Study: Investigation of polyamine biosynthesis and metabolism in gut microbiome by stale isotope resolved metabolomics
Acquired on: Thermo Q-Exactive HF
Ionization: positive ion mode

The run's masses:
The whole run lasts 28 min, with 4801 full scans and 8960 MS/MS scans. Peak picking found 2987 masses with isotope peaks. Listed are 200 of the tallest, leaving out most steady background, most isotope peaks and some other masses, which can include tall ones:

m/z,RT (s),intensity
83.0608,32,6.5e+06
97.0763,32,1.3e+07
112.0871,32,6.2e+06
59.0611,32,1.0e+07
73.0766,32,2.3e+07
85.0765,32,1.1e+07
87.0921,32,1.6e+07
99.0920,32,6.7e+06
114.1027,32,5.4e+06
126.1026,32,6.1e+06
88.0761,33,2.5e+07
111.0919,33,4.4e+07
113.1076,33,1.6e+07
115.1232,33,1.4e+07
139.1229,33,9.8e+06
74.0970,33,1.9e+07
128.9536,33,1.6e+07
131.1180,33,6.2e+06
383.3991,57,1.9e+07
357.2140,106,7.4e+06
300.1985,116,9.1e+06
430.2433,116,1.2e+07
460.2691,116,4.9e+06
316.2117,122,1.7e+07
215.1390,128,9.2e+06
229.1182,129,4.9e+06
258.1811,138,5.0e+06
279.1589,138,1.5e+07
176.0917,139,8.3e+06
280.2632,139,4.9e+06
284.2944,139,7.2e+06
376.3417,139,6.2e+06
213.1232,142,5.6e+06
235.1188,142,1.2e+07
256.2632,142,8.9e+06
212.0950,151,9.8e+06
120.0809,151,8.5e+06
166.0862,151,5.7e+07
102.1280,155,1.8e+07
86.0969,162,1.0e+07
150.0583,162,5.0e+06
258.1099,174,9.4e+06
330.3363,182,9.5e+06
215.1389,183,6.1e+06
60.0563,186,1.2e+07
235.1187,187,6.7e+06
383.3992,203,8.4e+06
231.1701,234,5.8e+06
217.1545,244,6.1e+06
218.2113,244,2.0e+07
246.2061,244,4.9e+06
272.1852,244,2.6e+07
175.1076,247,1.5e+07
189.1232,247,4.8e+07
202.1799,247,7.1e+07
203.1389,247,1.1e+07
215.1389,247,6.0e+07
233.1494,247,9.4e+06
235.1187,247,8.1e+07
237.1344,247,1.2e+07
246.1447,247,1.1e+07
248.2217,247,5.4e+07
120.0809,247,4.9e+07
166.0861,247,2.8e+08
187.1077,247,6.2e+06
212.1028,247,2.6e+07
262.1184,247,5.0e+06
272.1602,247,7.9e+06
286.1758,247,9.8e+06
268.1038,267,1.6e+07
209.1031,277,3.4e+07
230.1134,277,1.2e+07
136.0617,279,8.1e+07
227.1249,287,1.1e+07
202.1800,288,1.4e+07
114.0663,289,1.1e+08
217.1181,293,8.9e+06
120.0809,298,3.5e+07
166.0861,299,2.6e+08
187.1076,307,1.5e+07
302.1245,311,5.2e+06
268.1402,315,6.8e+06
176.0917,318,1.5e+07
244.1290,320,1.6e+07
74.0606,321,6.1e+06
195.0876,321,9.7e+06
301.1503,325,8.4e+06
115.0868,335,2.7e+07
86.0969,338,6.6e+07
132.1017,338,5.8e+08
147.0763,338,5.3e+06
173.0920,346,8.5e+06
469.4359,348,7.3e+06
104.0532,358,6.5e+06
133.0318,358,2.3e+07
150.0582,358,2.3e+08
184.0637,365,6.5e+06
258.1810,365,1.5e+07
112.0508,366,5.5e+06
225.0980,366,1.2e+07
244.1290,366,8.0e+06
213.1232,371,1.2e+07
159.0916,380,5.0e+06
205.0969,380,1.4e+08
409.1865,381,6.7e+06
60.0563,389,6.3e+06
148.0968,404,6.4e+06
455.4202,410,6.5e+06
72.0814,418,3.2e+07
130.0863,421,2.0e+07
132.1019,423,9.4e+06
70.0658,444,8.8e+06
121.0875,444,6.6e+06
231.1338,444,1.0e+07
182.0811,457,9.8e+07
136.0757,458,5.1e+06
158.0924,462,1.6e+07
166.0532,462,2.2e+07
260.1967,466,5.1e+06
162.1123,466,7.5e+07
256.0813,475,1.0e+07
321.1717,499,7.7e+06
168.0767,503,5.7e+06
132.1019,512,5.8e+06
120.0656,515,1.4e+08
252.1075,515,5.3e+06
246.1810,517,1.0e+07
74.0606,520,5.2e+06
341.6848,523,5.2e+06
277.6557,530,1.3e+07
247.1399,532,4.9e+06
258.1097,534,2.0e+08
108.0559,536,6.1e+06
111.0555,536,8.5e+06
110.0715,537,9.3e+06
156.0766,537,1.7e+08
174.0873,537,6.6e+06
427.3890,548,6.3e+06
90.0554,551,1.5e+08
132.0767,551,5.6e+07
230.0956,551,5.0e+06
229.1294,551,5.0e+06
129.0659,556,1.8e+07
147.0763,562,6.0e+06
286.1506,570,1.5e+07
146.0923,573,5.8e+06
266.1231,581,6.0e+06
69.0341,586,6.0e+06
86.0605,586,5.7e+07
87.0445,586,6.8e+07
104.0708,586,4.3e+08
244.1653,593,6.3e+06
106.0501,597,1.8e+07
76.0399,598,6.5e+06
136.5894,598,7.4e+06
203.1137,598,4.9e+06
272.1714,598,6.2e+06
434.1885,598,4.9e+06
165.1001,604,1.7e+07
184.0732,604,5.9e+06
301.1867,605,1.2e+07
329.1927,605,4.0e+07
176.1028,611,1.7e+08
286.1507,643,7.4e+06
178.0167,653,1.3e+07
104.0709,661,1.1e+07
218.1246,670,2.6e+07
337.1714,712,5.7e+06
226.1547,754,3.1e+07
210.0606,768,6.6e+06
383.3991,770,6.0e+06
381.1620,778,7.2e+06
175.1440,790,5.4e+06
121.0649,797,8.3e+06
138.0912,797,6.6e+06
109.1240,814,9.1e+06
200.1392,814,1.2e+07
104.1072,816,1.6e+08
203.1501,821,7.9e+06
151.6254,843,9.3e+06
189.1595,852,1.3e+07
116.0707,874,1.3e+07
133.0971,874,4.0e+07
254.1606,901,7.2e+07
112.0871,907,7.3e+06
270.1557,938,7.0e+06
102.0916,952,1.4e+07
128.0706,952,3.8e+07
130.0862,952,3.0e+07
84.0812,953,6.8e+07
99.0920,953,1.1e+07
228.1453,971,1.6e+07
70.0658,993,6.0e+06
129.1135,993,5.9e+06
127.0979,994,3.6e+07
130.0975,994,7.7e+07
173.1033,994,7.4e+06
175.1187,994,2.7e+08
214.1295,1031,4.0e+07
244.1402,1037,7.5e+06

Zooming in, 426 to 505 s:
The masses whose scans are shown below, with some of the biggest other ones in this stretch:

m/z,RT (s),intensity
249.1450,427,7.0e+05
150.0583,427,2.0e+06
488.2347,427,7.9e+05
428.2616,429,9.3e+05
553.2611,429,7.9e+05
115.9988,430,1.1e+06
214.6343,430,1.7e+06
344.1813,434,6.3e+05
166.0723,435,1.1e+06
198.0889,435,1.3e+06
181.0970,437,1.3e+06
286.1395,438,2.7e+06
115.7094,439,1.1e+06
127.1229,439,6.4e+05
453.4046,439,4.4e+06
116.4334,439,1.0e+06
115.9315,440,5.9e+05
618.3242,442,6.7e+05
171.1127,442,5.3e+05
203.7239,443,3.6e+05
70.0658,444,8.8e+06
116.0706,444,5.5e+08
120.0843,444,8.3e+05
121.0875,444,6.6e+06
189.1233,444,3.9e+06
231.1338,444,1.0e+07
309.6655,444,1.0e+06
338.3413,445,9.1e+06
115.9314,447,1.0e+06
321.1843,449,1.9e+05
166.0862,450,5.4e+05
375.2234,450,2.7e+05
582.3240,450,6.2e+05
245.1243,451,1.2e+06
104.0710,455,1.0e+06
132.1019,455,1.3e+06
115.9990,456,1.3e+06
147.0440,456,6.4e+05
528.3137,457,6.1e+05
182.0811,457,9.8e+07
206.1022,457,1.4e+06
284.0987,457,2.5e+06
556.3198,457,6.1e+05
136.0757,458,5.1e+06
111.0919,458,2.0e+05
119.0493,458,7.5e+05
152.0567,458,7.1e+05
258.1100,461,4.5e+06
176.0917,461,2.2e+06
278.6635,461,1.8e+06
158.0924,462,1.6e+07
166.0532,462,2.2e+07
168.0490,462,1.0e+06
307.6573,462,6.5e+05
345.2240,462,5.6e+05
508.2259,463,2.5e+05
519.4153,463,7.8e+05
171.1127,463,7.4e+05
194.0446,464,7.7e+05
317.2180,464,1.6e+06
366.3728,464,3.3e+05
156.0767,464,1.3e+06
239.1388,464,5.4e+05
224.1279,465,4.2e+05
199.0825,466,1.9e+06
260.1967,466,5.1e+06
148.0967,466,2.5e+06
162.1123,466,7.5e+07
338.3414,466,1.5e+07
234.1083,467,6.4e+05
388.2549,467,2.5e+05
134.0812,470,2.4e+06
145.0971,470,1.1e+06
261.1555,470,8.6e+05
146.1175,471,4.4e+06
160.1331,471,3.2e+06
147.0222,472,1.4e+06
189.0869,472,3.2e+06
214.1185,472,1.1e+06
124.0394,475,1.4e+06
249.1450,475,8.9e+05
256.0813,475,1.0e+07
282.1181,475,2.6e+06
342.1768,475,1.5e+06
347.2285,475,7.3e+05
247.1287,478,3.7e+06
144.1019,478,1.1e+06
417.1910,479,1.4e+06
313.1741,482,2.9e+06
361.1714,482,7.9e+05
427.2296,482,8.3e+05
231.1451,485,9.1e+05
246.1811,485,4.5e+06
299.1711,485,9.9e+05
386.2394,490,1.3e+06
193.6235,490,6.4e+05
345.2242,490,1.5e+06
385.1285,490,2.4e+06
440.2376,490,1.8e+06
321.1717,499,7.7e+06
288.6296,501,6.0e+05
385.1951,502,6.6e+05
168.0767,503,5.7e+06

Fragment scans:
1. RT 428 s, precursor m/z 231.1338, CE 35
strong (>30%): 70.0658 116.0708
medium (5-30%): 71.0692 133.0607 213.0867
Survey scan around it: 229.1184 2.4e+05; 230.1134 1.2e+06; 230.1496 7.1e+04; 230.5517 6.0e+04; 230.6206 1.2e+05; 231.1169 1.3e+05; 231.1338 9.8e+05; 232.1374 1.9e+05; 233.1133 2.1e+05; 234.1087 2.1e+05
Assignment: Ion formula C10H19N2O4+; adduct and structure open. (p = 1.00). Class: Carboxylic acids and derivatives.
Assigned peaks: 133.0607 C4H9N2O3+ loss of C6H10O; 116.0708 C5H10NO2+ loss of C5H9NO2; 70.0658 C4H8N+ loss of C6H11NO4

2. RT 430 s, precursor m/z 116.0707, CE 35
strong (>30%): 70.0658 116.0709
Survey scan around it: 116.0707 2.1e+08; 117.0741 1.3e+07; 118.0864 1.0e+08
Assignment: Ion formula C5H10NO2+; adduct and structure open. (p = 1.00). Class: Carboxylic acids and derivatives. Possibly formed in the source.
Assigned peaks: 116.0709 precursor; 70.0658 C4H8N+ loss of CH2O2

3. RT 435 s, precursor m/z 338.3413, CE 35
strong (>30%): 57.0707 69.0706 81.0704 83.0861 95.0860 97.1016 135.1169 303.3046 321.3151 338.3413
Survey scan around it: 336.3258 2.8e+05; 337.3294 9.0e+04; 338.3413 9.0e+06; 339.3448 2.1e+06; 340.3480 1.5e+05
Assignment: Ion formula C22H44NO+; adduct and structure open. (p = 1.00). Class: Fatty Acyls.
Assigned peaks: 338.3413 precursor; 321.3151 C22H41O+ loss of NH3; 303.3046 C22H39+ loss of H2O + NH3; 135.1169 C10H15+; 97.1016 C7H13+; 95.0860 C7H11+; 83.0861 C6H11+; 81.0704 C6H9+; 69.0706 C5H9+; 57.0707 C4H9+

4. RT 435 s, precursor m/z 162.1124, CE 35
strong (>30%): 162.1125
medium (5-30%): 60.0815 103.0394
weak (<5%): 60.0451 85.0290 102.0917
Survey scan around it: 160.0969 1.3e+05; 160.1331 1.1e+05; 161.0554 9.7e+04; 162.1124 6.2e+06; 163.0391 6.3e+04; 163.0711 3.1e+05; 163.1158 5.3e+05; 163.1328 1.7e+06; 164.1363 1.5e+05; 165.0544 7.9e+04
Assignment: Ion formula C7H16NO3+; adduct and structure open. (p = 1.00).
Assigned peaks: 162.1125 precursor; 103.0394 C4H7O3+ loss of C3H9N; 102.0917 C5H12NO+ loss of C2H4O2; 85.0290 C4H5O2+; 60.0815 C3H10N+ loss of C4H6O3; 60.0451 C2H6NO+ loss of C5H10O2

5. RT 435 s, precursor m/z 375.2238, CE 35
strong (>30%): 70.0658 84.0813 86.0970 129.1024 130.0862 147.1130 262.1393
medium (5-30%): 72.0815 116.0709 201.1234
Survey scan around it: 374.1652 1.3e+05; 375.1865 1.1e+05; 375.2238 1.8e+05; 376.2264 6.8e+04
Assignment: Ion formula probably C16H31N4O6+. (p = 0.58).
Assigned peaks: 201.1234 C9H17N2O3+ loss of C7H14N2O3; 147.1130 C6H15N2O2+; 130.0862 C6H12NO2+; 129.1024 C6H13N2O+; 116.0709 C5H10NO2+; 86.0970 C5H12N+; 84.0813 C5H10N+; 72.0815 C4H10N+; 70.0658 C4H8N+
Candidates for C16H30N4O6 [M+H]+, with the chance of each: leucylaspartyllysine, CC(C)CC(N)C(=O)NC(CC(=O)O)C(=O)NC(CCCCN)C(=O)O 8%; glutamylvalyllysine, CC(C)C(NC(=O)C(N)CCC(=O)O)C(=O)NC(CCCCN)C(=O)O 7%; aspartylisoleucyllysine, CCC(C)C(NC(=O)C(N)CC(=O)O)C(=O)NC(CCCCN)C(=O)O 7%; isoleucylaspartyllysine, CCC(C)C(N)C(=O)NC(CC(=O)O)C(=O)NC(CCCCN)C(=O)O 6%; other 72%

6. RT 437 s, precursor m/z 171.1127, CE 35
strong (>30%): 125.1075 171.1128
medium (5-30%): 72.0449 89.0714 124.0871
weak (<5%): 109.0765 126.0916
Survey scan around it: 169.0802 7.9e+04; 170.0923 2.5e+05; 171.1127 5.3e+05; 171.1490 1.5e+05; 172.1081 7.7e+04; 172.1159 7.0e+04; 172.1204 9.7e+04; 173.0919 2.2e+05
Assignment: Likely formula C8H14N2O2 ([M+H]+, ion C8H15N2O2+). (p = 0.82). Class: Carboxylic acids and derivatives.
Assigned peaks: 171.1128 precursor; 125.1075 C7H13N2+ loss of CH2O2; 109.0765 C6H9N2+ loss of C2H6O2; 89.0714 C3H9N2O+ loss of C5H6O; 72.0449 C3H6NO+ loss of C5H9NO

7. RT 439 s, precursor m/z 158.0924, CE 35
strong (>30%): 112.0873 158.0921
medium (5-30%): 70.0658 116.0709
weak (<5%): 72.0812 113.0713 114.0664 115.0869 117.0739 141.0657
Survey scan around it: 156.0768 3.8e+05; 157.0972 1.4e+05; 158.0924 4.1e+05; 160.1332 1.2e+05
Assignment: Ion formula C6H12N3O2+; adduct and structure open. (p = 1.00). Class: Carboxylic acids and derivatives.
Assigned peaks: 158.0921 precursor; 141.0657 C6H9N2O2+ loss of NH3; 116.0709 C5H10NO2+ loss of CH2N2; 115.0869 C5H11N2O+ loss of HNCO; 114.0664 C4H8N3O+ loss of C2H4O; 113.0713 C5H9N2O+ loss of CH3NO; 112.0873 C5H10N3+ loss of CH2O2; 72.0812 C4H10N+ loss of C2H2N2O2; 70.0658 C4H8N+ loss of C2H4N2O2

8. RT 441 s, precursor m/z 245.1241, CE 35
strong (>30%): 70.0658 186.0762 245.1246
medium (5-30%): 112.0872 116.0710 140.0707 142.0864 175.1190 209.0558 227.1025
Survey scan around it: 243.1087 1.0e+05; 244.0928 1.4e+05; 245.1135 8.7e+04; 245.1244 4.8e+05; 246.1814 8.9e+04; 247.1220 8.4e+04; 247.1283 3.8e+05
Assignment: Likely formula C9H16N4O4 ([M+H]+, ion C9H17N4O4+). (p = 0.89). Class: Carboxylic acids and derivatives.
Assigned peaks: 245.1246 precursor; 186.0762 C8H12NO4+ loss of CH5N3; 175.1190 C6H15N4O2+ loss of C3H2O2; 142.0864 C7H12NO2+ loss of C2H5N3O2; 140.0707 C7H10NO2+ loss of C2H7N3O2; 116.0710 C5H10NO2+ loss of C4H7N3O2; 112.0872 C5H10N3+ loss of C4H7NO4; 70.0658 C4H8N+ loss of C5H9N3O4
Candidates for C9H16N4O4 [M+H]+, with the chance of each: CC(=O)C(=O)OC(=O)C(N)CCCN=C(N)N 13%; CC(=O)C(=O)NC(CCCNC(=N)N)C(=O)O (in silico) 6%; other 81%

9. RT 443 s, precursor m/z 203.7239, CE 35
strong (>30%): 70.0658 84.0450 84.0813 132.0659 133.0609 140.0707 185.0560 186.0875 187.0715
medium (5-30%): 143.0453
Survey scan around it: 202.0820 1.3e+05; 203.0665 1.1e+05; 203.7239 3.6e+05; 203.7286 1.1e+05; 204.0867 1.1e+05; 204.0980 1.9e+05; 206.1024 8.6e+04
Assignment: Unassigned. The spectrum may be mixed.

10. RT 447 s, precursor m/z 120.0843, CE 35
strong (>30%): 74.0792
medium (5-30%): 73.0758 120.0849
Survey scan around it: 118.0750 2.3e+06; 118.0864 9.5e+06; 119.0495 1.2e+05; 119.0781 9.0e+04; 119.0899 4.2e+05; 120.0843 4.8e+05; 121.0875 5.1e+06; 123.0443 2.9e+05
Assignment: Mass differences fit CH2O2 to 74.0792.

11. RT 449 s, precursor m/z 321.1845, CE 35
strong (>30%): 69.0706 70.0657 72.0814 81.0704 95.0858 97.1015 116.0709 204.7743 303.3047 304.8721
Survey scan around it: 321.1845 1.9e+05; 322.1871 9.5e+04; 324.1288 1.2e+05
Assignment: Low-mass fragments fit 116.0709 C5H10NO2+, 97.1015 C7H13+, 95.0858 C7H11+, 81.0704 C6H9+, 72.0814 C4H10N+, 70.0657 C4H8N+, 69.0706 C5H9+. Possible markers: 70.0657 (proline immonium).

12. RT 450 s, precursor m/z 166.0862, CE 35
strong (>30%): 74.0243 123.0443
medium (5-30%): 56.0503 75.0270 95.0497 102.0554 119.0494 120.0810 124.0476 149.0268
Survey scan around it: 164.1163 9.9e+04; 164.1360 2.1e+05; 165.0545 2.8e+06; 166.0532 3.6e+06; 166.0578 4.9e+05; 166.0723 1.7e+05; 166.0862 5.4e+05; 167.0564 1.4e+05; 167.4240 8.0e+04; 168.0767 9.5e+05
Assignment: [M+H]+ of C9H11NO2, probably Phenylalanine, NC(Cc1ccccc1)C(=O)O. (p = 0.72) The spectrum may be mixed.
Assigned peaks: 123.0443 C7H7O2+ loss of C2H5N; 120.0810 C8H10N+ phenylalanine immonium; 119.0494 C8H7O+ loss of CH5NO; 102.0554 C4H8NO2+ loss of C5H4; 95.0497 C6H7O+ loss of C3H5NO; 74.0243 C2H4NO2+ loss of C7H8; 56.0503 C3H6N+ loss of C6H6O2
Candidates for C9H11NO2 [M+H]+, with the chance of each: Phenylalanine, NC(Cc1ccccc1)C(=O)O 72%; other 28%

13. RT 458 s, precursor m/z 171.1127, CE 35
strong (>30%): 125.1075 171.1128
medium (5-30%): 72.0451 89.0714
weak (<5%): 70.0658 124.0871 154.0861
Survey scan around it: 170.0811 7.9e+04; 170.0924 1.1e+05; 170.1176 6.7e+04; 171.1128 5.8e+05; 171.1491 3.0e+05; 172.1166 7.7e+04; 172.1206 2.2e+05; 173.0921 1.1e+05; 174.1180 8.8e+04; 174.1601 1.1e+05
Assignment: Ion formula C8H15N2O2+; adduct and structure open. (p = 1.00). Class: Carboxylic acids and derivatives.
Assigned peaks: 171.1128 precursor; 154.0861 C8H12NO2+ loss of NH3; 125.1075 C7H13N2+ loss of CH2O2; 89.0714 C3H9N2O+ loss of C5H6O; 72.0451 C3H6NO+ loss of C5H9NO; 70.0658 C4H8N+ loss of C4H7NO2

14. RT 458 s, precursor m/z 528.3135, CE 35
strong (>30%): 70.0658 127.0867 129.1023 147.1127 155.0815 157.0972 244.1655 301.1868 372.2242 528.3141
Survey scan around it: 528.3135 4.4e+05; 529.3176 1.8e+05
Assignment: Likely formula C23H41N7O7 ([M+H]+, ion C23H42N7O7+). (p = 0.92). Class: Polypeptides.
Assigned peaks: 528.3141 precursor; 372.2242 C16H30N5O5+ loss of C7H12N2O2; 301.1868 C13H25N4O4+; 244.1655 C11H22N3O3+; 157.0972 C7H13N2O2+; 155.0815 C7H11N2O2+; 147.1127 C6H15N2O2+; 129.1023 C6H13N2O+; 127.0867 C6H11N2O+; 70.0658 C4H8N+

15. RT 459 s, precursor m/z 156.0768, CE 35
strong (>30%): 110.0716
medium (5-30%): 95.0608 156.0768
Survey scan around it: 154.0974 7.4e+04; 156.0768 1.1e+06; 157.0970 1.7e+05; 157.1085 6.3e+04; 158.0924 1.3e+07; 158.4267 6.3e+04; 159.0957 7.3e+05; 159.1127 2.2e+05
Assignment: Ion formula C6H10N3O2+; adduct and structure open. (p = 1.00). Class: Carboxylic acids and derivatives. Possibly formed in the source.
Assigned peaks: 156.0768 precursor; 110.0716 C5H8N3+ loss of CH2O2; 95.0608 C5H7N2+ loss of CH3NO2

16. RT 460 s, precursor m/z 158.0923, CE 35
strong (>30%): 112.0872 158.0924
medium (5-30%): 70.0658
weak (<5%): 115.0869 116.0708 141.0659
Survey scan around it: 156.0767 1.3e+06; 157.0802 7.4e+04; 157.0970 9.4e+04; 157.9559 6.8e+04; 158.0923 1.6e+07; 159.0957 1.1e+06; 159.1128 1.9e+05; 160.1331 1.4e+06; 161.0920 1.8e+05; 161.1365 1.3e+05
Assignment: Ion formula C6H12N3O2+; adduct and structure open. (p = 1.00). Class: Carboxylic acids and derivatives. Possibly formed in the source.
Assigned peaks: 158.0924 precursor; 141.0659 C6H9N2O2+ loss of NH3; 116.0708 C5H10NO2+ loss of CH2N2; 115.0869 C5H11N2O+ loss of HNCO; 112.0872 C5H10N3+ loss of CH2O2; 70.0658 C4H8N+ loss of C2H4N2O2

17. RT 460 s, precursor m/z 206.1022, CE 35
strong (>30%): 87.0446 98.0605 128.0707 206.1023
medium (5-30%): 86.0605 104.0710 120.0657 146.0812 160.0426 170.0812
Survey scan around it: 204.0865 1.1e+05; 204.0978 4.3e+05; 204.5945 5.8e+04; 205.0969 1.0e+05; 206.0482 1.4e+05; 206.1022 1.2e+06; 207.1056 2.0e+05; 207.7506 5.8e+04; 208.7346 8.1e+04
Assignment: Likely formula C8H15NO5 ([M+H]+, ion C8H16NO5+). (p = 0.83).
Assigned peaks: 206.1023 precursor; 170.0812 C8H12NO3+ loss of 2 H2O; 146.0812 C6H12NO3+ loss of C2H4O2; 128.0707 C6H10NO2+ loss of C2H6O3; 120.0657 C4H10NO3+ loss of C4H6O2; 104.0710 C4H10NO2+ loss of C4H6O3; 98.0605 C5H8NO+ loss of C3H8O4; 87.0446 C4H7O2+ loss of C4H9NO3; 86.0605 C4H8NO+ loss of C4H8O4

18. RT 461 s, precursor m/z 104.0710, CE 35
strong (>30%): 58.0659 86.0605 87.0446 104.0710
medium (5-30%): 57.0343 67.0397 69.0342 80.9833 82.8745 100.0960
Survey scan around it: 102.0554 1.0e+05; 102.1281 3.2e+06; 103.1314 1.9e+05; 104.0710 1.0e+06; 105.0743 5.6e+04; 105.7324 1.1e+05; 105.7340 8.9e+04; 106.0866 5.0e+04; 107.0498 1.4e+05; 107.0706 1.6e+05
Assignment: Likely formula C4H9NO2 ([M+H]+, ion C4H10NO2+). (p = 0.97).
Assigned peaks: 104.0710 precursor; 87.0446 C4H7O2+ loss of NH3; 86.0605 C4H8NO+ loss of H2O; 69.0342 C4H5O+ loss of H2O + NH3; 58.0659 C3H8N+ loss of CH2O2; 57.0343 C3H5O+ loss of CH5NO
Candidates for C4H9NO2 [M+H]+, with the chance of each: gamma-Aminobutyric acid, NCCCC(=O)O 19%; other 81%

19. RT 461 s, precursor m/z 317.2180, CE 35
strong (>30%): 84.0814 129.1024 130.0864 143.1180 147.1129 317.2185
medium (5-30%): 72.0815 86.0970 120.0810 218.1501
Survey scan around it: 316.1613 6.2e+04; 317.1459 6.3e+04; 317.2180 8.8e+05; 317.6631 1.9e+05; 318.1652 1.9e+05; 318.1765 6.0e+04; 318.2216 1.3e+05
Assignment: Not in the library, but it fragments like isoleucylisoleucyllysine (CCC(C)C(N)C(=O)NC(C(=O)NC(CCCCN)C(=O)O)C(C)CC) offset by -56.0626 = -C4H8. Formula C14H28N4O4, [M+H]+. The formula is firmer than the structure.
Assigned peaks: 317.2185 precursor; 147.1129 C6H15N2O2+ loss of C8H14N2O2; 143.1180 C7H15N2O+ loss of C7H14N2O3; 130.0864 C6H12NO2+ loss of C8H17N3O2; 129.1024 C6H13N2O+ loss of C8H16N2O3; 120.0810 C8H10N+; 86.0970 C5H12N+; 84.0814 C5H10N+; 72.0815 C4H10N+

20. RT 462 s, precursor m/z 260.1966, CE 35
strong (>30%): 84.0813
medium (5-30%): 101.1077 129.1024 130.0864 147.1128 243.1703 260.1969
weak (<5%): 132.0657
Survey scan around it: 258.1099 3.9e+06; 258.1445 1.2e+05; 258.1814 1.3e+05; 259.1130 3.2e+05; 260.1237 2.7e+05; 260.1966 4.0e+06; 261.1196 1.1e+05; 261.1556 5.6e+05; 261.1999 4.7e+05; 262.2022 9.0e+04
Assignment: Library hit: H-Lys-Leu-OH; C12H25N3O3; [M+H]+; CC(C)CC(NC(=O)C(N)CCCCN)C(=O)O. The spectrum does not separate it from Lysyl-Isoleucine (CCC(C)C(NC(=O)C(N)CCCCN)C(=O)O). Belongs to Organic acids and derivatives / Carboxylic acids and derivatives.
Assigned peaks: 260.1969 precursor; 243.1703 C12H23N2O3+ loss of NH3; 147.1128 C6H15N2O2+ loss of C6H11NO; 130.0864 C6H12NO2+ loss of C6H14N2O; 129.1024 C6H13N2O+ loss of C6H13NO2; 101.1077 C5H13N2+ loss of C7H13NO3; 84.0813 C5H10N+ loss of C7H16N2O3

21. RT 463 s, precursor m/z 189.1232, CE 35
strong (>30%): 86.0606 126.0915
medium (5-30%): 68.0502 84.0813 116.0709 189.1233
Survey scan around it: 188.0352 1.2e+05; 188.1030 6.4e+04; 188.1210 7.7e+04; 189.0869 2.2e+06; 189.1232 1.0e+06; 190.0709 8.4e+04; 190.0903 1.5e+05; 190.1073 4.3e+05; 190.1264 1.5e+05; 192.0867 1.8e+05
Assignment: Ion formula C8H17N2O3+; adduct and structure open. (p = 1.00). Class: Carboxylic acids and derivatives. Possibly formed in the source.
Assigned peaks: 189.1233 precursor; 126.0915 C7H12NO+ loss of CH5NO2; 116.0709 C5H10NO2+ loss of C3H7NO; 86.0606 C4H8NO+ loss of C4H9NO2; 84.0813 C5H10N+ loss of C3H7NO3; 68.0502 C4H6N+ loss of C4H11NO3

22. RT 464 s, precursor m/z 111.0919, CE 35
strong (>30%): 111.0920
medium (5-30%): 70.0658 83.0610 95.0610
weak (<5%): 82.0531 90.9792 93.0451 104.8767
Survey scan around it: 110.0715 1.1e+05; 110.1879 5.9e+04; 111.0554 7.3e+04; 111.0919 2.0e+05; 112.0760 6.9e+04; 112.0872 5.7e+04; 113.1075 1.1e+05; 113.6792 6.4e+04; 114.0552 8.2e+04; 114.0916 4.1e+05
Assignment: Ion formula C6H11N2+; adduct and structure open. (p = 1.00).
Assigned peaks: 111.0920 precursor; 95.0610 C5H7N2+ loss of CH4; 83.0610 C4H7N2+ loss of C2H4; 70.0658 C4H8N+ loss of C2H3N

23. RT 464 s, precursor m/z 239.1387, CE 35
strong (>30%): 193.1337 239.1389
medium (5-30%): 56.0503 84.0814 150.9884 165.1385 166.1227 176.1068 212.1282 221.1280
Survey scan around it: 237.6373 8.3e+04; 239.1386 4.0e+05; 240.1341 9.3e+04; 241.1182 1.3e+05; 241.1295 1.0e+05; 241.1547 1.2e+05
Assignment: Ion formula C12H19N2O3+; adduct and structure open. (p = 0.98). Class: Carboxylic acids and derivatives.
Assigned peaks: 239.1389 precursor; 221.1280 C12H17N2O2+ loss of H2O; 212.1282 C11H18NO3+ loss of HCN; 193.1337 C11H17N2O+ loss of CH2O2; 176.1068 C11H14NO+ loss of CH5NO2; 166.1227 C10H16NO+ loss of C2H3NO2; 165.1385 C10H17N2+ loss of C2H2O3; 84.0814 C5H10N+ loss of C7H9NO3; 56.0503 C3H6N+ loss of C9H13NO3
Candidates for C12H18N2O3 [M+H]+, with the chance of each: O=C(O)C1C2CNCC(C2)C2CCCC(=O)N21 4%; 2-amino-6-(2-formyl-5-methylpyrrol-1-yl)hexanoic acid, Cc1ccc(C=O)n1CCCCC(N)C(=O)O (in silico) 4%; O=C(O)C1CC2(CN1)CC1(CCCC1)NC2=O 3%; other 89%

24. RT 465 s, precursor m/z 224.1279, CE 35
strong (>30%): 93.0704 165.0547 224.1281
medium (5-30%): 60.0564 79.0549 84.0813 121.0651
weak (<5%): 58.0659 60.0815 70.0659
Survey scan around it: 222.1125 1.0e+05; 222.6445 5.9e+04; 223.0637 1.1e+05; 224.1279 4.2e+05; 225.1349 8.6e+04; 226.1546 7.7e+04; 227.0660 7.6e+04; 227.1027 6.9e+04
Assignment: Ion formula C12H18NO3+; adduct and structure open. (p = 1.00).
Assigned peaks: 224.1281 precursor; 165.0547 C9H9O3+ loss of C3H9N; 121.0651 C8H9O+ loss of C4H9NO2; 93.0704 C7H9+ loss of C5H9NO3; 84.0813 C5H10N+ loss of C7H8O3; 79.0549 C6H7+ loss of C6H11NO3; 70.0659 C4H8N+ loss of C8H10O3; 60.0815 C3H10N+ loss of C9H8O3; 58.0659 C3H8N+ loss of C9H10O3

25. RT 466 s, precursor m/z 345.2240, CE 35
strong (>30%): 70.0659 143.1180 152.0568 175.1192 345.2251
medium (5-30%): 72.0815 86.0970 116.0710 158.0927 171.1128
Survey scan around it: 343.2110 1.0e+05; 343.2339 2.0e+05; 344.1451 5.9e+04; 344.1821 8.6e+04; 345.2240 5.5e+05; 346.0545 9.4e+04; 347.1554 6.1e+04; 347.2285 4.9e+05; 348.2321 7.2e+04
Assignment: Likely formula C14H28N6O4 ([M+H]+, ion C14H29N6O4+). (p = 0.96).
Assigned peaks: 345.2251 precursor; 175.1192 C6H15N4O2+ loss of C8H14N2O2; 171.1128 C8H15N2O2+ loss of C6H14N4O2; 158.0927 C6H12N3O2+ loss of C8H17N3O2; 152.0568 C5H6N5O+; 143.1180 C7H15N2O+; 116.0710 C5H10NO2+; 86.0970 C5H12N+; 72.0815 C4H10N+; 70.0659 C4H8N+

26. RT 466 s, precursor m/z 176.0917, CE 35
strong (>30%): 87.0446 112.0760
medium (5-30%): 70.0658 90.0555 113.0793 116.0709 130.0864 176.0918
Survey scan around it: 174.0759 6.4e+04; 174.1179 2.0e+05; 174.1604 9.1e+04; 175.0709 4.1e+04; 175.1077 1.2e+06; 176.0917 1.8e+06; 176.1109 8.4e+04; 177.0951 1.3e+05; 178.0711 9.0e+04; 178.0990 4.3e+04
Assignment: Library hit: CC(NCCCC(=O)O)C(=O)O; C7H13NO4; [M+H]+.
Assigned peaks: 176.0918 precursor; 130.0864 C6H12NO2+ loss of CH2O2; 112.0760 C6H10NO+ loss of CH2O2 + H2O; 90.0555 C3H8NO2+ loss of C4H6O2; 87.0446 C4H7O2+ (*CCCC(=O)O)

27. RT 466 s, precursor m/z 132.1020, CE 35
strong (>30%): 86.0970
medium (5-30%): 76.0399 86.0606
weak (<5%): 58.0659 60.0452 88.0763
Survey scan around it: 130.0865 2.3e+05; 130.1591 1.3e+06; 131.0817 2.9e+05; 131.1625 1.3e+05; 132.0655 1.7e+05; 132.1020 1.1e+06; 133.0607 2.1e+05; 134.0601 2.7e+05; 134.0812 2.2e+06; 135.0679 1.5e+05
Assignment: Ion formula C6H14NO2+; adduct and structure open. (p = 1.00). Class: Carboxylic acids and derivatives. Possibly formed in the source.
Assigned peaks: 88.0763 C4H10NO+ loss of C2H4O; 86.0970 C5H12N+ loss of CH2O2; 86.0606 C4H8NO+ loss of C2H6O; 76.0399 C2H6NO2+ loss of C4H8; 60.0452 C2H6NO+ loss of C4H8O; 58.0659 C3H8N+ loss of C3H6O2

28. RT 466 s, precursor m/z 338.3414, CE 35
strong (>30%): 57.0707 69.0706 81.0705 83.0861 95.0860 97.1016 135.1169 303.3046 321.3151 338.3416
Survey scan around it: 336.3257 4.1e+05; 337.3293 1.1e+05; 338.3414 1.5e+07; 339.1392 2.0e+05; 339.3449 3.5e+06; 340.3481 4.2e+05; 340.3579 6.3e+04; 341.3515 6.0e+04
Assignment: Ion formula C22H44NO+; adduct and structure open. (p = 1.00). Class: Fatty Acyls.
Assigned peaks: 338.3416 precursor; 321.3151 C22H41O+ loss of NH3; 303.3046 C22H39+ loss of H2O + NH3; 135.1169 C10H15+; 97.1016 C7H13+; 95.0860 C7H11+; 83.0861 C6H11+; 81.0705 C6H9+; 69.0706 C5H9+; 57.0707 C4H9+

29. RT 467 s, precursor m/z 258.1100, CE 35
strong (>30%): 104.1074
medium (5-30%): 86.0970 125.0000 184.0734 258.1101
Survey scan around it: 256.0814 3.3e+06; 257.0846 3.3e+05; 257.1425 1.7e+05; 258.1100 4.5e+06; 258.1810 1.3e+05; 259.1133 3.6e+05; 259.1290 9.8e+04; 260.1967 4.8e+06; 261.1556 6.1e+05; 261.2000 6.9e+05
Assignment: Neutral formula C8H20NO6P ([M+H]+); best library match Glycero-3-phosphocholine, SMILES C[N+](C)(C)CCOP(=O)([O-])OCC(O)CO. Class: Glycerophospholipids.
Assigned peaks: 258.1101 precursor; 184.0734 C5H15NO4P+ loss of C3H6O2; 125.0000 C2H6O4P+ loss of C6H15NO2; 104.1074 C5H14NO+ loss of C3H7O5P; 86.0970 C5H12N+ loss of C3H9O6P

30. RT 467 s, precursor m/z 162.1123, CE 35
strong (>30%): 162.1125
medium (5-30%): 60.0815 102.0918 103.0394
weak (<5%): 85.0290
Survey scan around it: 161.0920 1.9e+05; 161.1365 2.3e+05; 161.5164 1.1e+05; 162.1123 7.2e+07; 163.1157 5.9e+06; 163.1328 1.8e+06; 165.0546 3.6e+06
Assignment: Ion formula C7H16NO3+; adduct and structure open. (p = 1.00).
Assigned peaks: 162.1125 precursor; 103.0394 C4H7O3+ loss of C3H9N; 102.0918 C5H12NO+ loss of C2H4O2; 85.0290 C4H5O2+; 60.0815 C3H10N+ loss of C4H6O3

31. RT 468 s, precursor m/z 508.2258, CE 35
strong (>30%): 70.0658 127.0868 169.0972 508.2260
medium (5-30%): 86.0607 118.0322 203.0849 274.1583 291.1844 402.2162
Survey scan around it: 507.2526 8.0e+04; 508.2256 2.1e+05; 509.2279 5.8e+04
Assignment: Tentative formulas, best first: C28H34N3O4S+ 0.28. Low-mass fragments fit 169.0972 C8H13N2O2+, 127.0868 C6H11N2O+, 86.0607 C4H8NO+, 70.0658 C4H8N+. Possible markers: 70.0658 (proline immonium).

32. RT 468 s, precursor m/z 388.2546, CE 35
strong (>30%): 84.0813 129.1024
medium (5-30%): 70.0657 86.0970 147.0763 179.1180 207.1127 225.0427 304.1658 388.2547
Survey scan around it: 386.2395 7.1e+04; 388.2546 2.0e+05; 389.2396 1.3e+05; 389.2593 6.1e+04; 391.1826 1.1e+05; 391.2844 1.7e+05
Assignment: Likely formula C17H33N5O5 ([M+H]+, ion C17H34N5O5+). (p = 0.97). Class: Polypeptides.
Assigned peaks: 388.2547 precursor; 207.1127 C11H15N2O2+; 179.1180 C10H15N2O+; 147.0763 C5H11N2O3+; 129.1024 C6H13N2O+; 86.0970 C5H12N+; 84.0813 C5H10N+; 70.0657 C4H8N+

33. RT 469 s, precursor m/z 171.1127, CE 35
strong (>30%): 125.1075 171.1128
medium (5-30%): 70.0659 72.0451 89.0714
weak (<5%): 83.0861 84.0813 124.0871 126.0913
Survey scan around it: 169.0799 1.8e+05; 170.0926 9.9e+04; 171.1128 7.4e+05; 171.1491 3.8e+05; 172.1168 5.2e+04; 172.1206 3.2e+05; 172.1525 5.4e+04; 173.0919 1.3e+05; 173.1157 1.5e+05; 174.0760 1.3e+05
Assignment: Ion formula C8H15N2O2+; adduct and structure open. (p = 1.00).
Assigned peaks: 171.1128 precursor; 126.0913 C7H12NO+ loss of CH3NO; 125.1075 C7H13N2+ loss of CH2O2; 89.0714 C3H9N2O+ loss of C5H6O; 84.0813 C5H10N+ loss of C3H5NO2; 83.0861 C6H11+ loss of C2H4N2O2; 72.0451 C3H6NO+ loss of C5H9NO; 70.0659 C4H8N+ loss of C4H7NO2

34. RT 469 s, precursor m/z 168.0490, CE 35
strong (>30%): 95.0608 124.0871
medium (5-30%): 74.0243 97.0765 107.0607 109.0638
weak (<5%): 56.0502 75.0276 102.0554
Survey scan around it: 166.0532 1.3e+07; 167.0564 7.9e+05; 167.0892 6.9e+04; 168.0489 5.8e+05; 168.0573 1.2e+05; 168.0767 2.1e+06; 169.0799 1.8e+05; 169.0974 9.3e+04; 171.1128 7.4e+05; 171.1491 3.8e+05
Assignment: Low-mass fragments fit 74.0243 C2H4NO2+. The spectrum may be mixed.

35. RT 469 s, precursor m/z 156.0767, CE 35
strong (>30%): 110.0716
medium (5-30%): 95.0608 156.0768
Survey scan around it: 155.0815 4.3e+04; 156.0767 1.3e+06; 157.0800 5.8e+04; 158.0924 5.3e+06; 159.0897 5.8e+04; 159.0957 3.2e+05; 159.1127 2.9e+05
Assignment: Ion formula C6H10N3O2+; adduct and structure open. (p = 1.00). Class: Carboxylic acids and derivatives.
Assigned peaks: 156.0768 precursor; 110.0716 C5H8N3+ loss of CH2O2; 95.0608 C5H7N2+ loss of CH3NO2

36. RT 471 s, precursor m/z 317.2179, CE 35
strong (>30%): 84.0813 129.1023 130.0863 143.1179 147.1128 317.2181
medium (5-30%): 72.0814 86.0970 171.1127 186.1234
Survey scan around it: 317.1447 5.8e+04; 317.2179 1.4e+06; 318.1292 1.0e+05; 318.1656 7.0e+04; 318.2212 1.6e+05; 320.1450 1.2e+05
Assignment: [M+H]+ of C14H28N4O4; a weak lead is glycylisoleucyllysine, CCC(C)C(NC(=O)CN)C(=O)NC(CCCCN)C(=O)O or something close to it. (p = 0.51).
Assigned peaks: 317.2181 precursor; 186.1234 C8H16N3O2+ loss of C6H13NO2; 171.1127 C8H15N2O2+ loss of C6H14N2O2; 147.1128 C6H15N2O2+ loss of C8H14N2O2; 143.1179 C7H15N2O+ loss of C7H14N2O3; 130.0863 C6H12NO2+ loss of C8H17N3O2; 129.1023 C6H13N2O+ loss of C8H16N2O3; 86.0970 C5H12N+; 84.0813 C5H10N+; 72.0814 C4H10N+
Candidates for C14H28N4O4 [M+H]+, with the chance of each: glycylisoleucyllysine, CCC(C)C(NC(=O)CN)C(=O)NC(CCCCN)C(=O)O 9%; glycylleucyllysine, CC(C)CC(NC(=O)CN)C(=O)NC(CCCCN)C(=O)O 4%; other 87%

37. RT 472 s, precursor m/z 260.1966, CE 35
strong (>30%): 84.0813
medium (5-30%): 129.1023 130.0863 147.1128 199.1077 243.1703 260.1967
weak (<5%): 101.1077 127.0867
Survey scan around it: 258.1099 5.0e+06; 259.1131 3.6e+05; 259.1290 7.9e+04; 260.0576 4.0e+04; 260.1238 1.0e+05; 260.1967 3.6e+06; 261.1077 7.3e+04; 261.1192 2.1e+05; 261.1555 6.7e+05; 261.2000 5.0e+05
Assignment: Neutral formula C12H25N3O3 ([M+H]+); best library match H-Lys-Leu-OH, SMILES C(CCN)CC(N)C(=O)NC(CC(C)C)C(=O)O. A positional isomer or stereoisomer could give the same spectrum. Class: Organic acids and derivatives > Carboxylic acids and derivatives.
Assigned peaks: 260.1967 precursor; 243.1703 C12H23N2O3+ loss of NH3; 147.1128 C6H15N2O2+ loss of C6H11NO; 130.0863 C6H12NO2+ loss of C6H14N2O; 129.1023 C6H13N2O+ loss of C6H13NO2; 101.1077 C5H13N2+ loss of C7H13NO3; 84.0813 C5H10N+ loss of C7H16N2O3

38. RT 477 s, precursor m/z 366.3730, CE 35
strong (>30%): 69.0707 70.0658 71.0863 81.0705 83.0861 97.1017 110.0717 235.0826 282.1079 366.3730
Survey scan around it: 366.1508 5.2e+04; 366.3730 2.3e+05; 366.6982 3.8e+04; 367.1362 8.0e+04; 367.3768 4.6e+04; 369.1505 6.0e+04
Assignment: Ion formula C24H48NO+; adduct and structure open. (p = 0.98).
Assigned peaks: 366.3730 precursor; 97.1017 C7H13+; 83.0861 C6H11+; 81.0705 C6H9+; 71.0863 C5H11+; 70.0658 C4H8N+; 69.0707 C5H9+

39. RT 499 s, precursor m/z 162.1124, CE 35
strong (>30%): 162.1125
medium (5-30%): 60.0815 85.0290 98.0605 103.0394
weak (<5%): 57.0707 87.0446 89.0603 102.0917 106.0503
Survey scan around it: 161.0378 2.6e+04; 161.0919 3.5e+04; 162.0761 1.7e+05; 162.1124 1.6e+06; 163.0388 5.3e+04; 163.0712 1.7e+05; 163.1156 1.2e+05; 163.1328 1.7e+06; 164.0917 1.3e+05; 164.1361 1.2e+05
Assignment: Ion formula C7H16NO3+; adduct and structure open. (p = 1.00).
Assigned peaks: 162.1125 precursor; 106.0503 C3H8NO3+ loss of C4H8; 103.0394 C4H7O3+ loss of C3H9N; 102.0917 C5H12NO+ loss of C2H4O2; 98.0605 C5H8NO+; 89.0603 C4H9O2+ loss of C3H7NO; 87.0446 C4H7O2+ loss of C3H9NO; 85.0290 C4H5O2+; 60.0815 C3H10N+ loss of C4H6O3; 57.0707 C4H9+ loss of C3H7NO3

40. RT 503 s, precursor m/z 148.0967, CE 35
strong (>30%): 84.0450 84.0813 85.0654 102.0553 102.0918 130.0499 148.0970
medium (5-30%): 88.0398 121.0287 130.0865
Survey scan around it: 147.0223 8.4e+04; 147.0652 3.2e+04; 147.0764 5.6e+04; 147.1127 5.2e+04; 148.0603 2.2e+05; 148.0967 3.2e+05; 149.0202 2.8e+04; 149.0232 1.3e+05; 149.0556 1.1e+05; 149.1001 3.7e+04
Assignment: Ion formula C6H14NO3+; adduct and structure open. (p = 1.00). Class: Carboxylic acids and derivatives.
Assigned peaks: 148.0970 precursor; 130.0865 C6H12NO2+ loss of H2O; 102.0918 C5H12NO+ loss of CH2O2; 102.0553 C4H8NO2+ loss of C2H6O; 88.0398 C3H6NO2+ loss of C3H8O; 85.0654 C5H9O+ loss of CH5NO2; 84.0813 C5H10N+ loss of CH2O2 + H2O; 84.0450 C4H6NO+

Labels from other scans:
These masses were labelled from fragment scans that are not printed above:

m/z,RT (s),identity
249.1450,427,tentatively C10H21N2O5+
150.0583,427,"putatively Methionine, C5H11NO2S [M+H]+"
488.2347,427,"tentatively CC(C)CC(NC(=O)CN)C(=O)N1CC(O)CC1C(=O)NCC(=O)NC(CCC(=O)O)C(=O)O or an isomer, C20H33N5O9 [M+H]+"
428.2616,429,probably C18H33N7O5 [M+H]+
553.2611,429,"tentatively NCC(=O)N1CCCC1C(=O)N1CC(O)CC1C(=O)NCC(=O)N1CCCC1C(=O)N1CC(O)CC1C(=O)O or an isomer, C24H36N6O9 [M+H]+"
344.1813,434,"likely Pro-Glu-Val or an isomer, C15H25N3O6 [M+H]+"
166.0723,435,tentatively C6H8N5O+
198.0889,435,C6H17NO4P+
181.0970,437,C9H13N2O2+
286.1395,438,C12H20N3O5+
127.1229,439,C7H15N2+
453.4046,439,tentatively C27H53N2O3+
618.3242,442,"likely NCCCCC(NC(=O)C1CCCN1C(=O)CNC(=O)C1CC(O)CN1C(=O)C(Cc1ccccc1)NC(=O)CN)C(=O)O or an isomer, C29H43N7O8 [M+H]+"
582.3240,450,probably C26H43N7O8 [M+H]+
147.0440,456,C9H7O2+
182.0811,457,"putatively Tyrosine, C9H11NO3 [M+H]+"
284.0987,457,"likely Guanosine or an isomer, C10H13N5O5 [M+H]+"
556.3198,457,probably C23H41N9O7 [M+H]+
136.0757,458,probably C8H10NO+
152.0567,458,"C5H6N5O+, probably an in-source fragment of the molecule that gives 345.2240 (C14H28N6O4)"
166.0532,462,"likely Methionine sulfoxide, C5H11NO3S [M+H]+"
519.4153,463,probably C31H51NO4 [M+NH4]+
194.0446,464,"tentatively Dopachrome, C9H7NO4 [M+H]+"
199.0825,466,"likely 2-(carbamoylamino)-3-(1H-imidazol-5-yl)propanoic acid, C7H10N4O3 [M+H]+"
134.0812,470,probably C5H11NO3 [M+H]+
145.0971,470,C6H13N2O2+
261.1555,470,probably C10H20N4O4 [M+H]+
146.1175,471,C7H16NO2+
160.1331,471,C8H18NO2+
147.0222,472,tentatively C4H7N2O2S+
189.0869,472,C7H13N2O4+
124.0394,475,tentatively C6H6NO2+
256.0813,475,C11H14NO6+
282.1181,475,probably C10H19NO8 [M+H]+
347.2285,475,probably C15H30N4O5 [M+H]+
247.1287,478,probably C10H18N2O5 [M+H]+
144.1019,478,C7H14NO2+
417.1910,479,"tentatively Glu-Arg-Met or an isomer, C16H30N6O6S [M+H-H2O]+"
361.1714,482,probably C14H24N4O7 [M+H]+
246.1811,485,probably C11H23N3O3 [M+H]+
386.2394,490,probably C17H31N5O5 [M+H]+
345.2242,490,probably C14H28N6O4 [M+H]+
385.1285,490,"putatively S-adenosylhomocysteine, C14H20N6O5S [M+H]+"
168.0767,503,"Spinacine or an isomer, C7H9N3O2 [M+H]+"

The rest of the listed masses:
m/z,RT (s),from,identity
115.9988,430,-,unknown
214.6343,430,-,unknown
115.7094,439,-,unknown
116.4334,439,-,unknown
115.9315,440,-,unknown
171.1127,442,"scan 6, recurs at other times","probably C8H14N2O2 [M+H]+ (perhaps background, or a peak's tail)"
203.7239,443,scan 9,unknown
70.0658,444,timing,probably an in-source fragment of the molecule that gives 116.0706 (C5H10NO2+)
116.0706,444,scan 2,C5H10NO2+
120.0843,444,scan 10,unknown
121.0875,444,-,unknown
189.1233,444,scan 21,C8H17N2O3+
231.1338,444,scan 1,C10H19N2O4+
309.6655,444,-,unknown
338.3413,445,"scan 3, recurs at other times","C22H44NO+ (perhaps background, or a peak's tail)"
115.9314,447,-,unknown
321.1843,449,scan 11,unknown
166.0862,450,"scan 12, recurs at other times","likely Phenylalanine, C9H11NO2 [M+H]+ (the spectrum may be mixed) (perhaps background, or a peak's tail)"
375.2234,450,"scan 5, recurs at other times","tentatively C16H31N4O6+ (perhaps background, or a peak's tail)"
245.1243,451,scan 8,probably C9H16N4O4 [M+H]+
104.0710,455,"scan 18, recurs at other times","probably C4H9NO2 [M+H]+ (perhaps background, or a peak's tail)"
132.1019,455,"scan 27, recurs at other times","C6H14NO2+ (perhaps background, or a peak's tail)"
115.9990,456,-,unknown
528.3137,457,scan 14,probably C23H41N7O7 [M+H]+
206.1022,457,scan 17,probably C8H15NO5 [M+H]+
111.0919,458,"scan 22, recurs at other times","C6H11N2+ (perhaps background, or a peak's tail)"
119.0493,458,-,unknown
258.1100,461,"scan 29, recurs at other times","putatively Glycero-3-phosphocholine, C8H20NO6P [M+H]+ (perhaps background, or a peak's tail)"
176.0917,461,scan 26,"putatively CC(NCCCC(=O)O)C(=O)O, C7H13NO4 [M+H]+"
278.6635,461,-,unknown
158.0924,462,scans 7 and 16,C6H12N3O2+
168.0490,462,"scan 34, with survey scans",probably an isotope peak of 166.0532
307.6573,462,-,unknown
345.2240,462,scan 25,probably C14H28N6O4 [M+H]+
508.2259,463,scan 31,unknown
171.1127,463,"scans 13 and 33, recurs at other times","C8H15N2O2+ (perhaps background, or a peak's tail)"
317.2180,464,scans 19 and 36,"tentatively glycylisoleucyllysine or an isomer, C14H28N4O4 [M+H]+"
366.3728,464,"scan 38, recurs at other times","C24H48NO+ (perhaps background, or a peak's tail)"
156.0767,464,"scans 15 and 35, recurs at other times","C6H10N3O2+ (perhaps background, or a peak's tail)"
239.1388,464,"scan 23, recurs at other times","C12H19N2O3+ (perhaps background, or a peak's tail)"
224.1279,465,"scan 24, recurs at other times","C12H18NO3+ (perhaps background, or a peak's tail)"
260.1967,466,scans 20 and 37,"putatively H-Lys-Leu-OH or an isomer, C12H25N3O3 [M+H]+"
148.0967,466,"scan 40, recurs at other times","C6H14NO3+ (perhaps background, or a peak's tail)"
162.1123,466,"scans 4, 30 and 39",C7H16NO3+
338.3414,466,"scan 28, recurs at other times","C22H44NO+ (perhaps background, or a peak's tail)"
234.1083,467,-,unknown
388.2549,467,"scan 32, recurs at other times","probably C17H33N5O5 [M+H]+ (perhaps background, or a peak's tail)"
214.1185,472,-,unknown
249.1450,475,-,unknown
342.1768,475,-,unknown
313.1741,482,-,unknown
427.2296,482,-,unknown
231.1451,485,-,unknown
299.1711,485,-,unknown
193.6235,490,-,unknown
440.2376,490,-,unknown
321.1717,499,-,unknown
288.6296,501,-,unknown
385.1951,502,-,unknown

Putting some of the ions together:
- At 462 s, 2 masses probably come from one molecule, C14H28N6O4: 345.2240 [M+H]+ and 152.0567 fragment.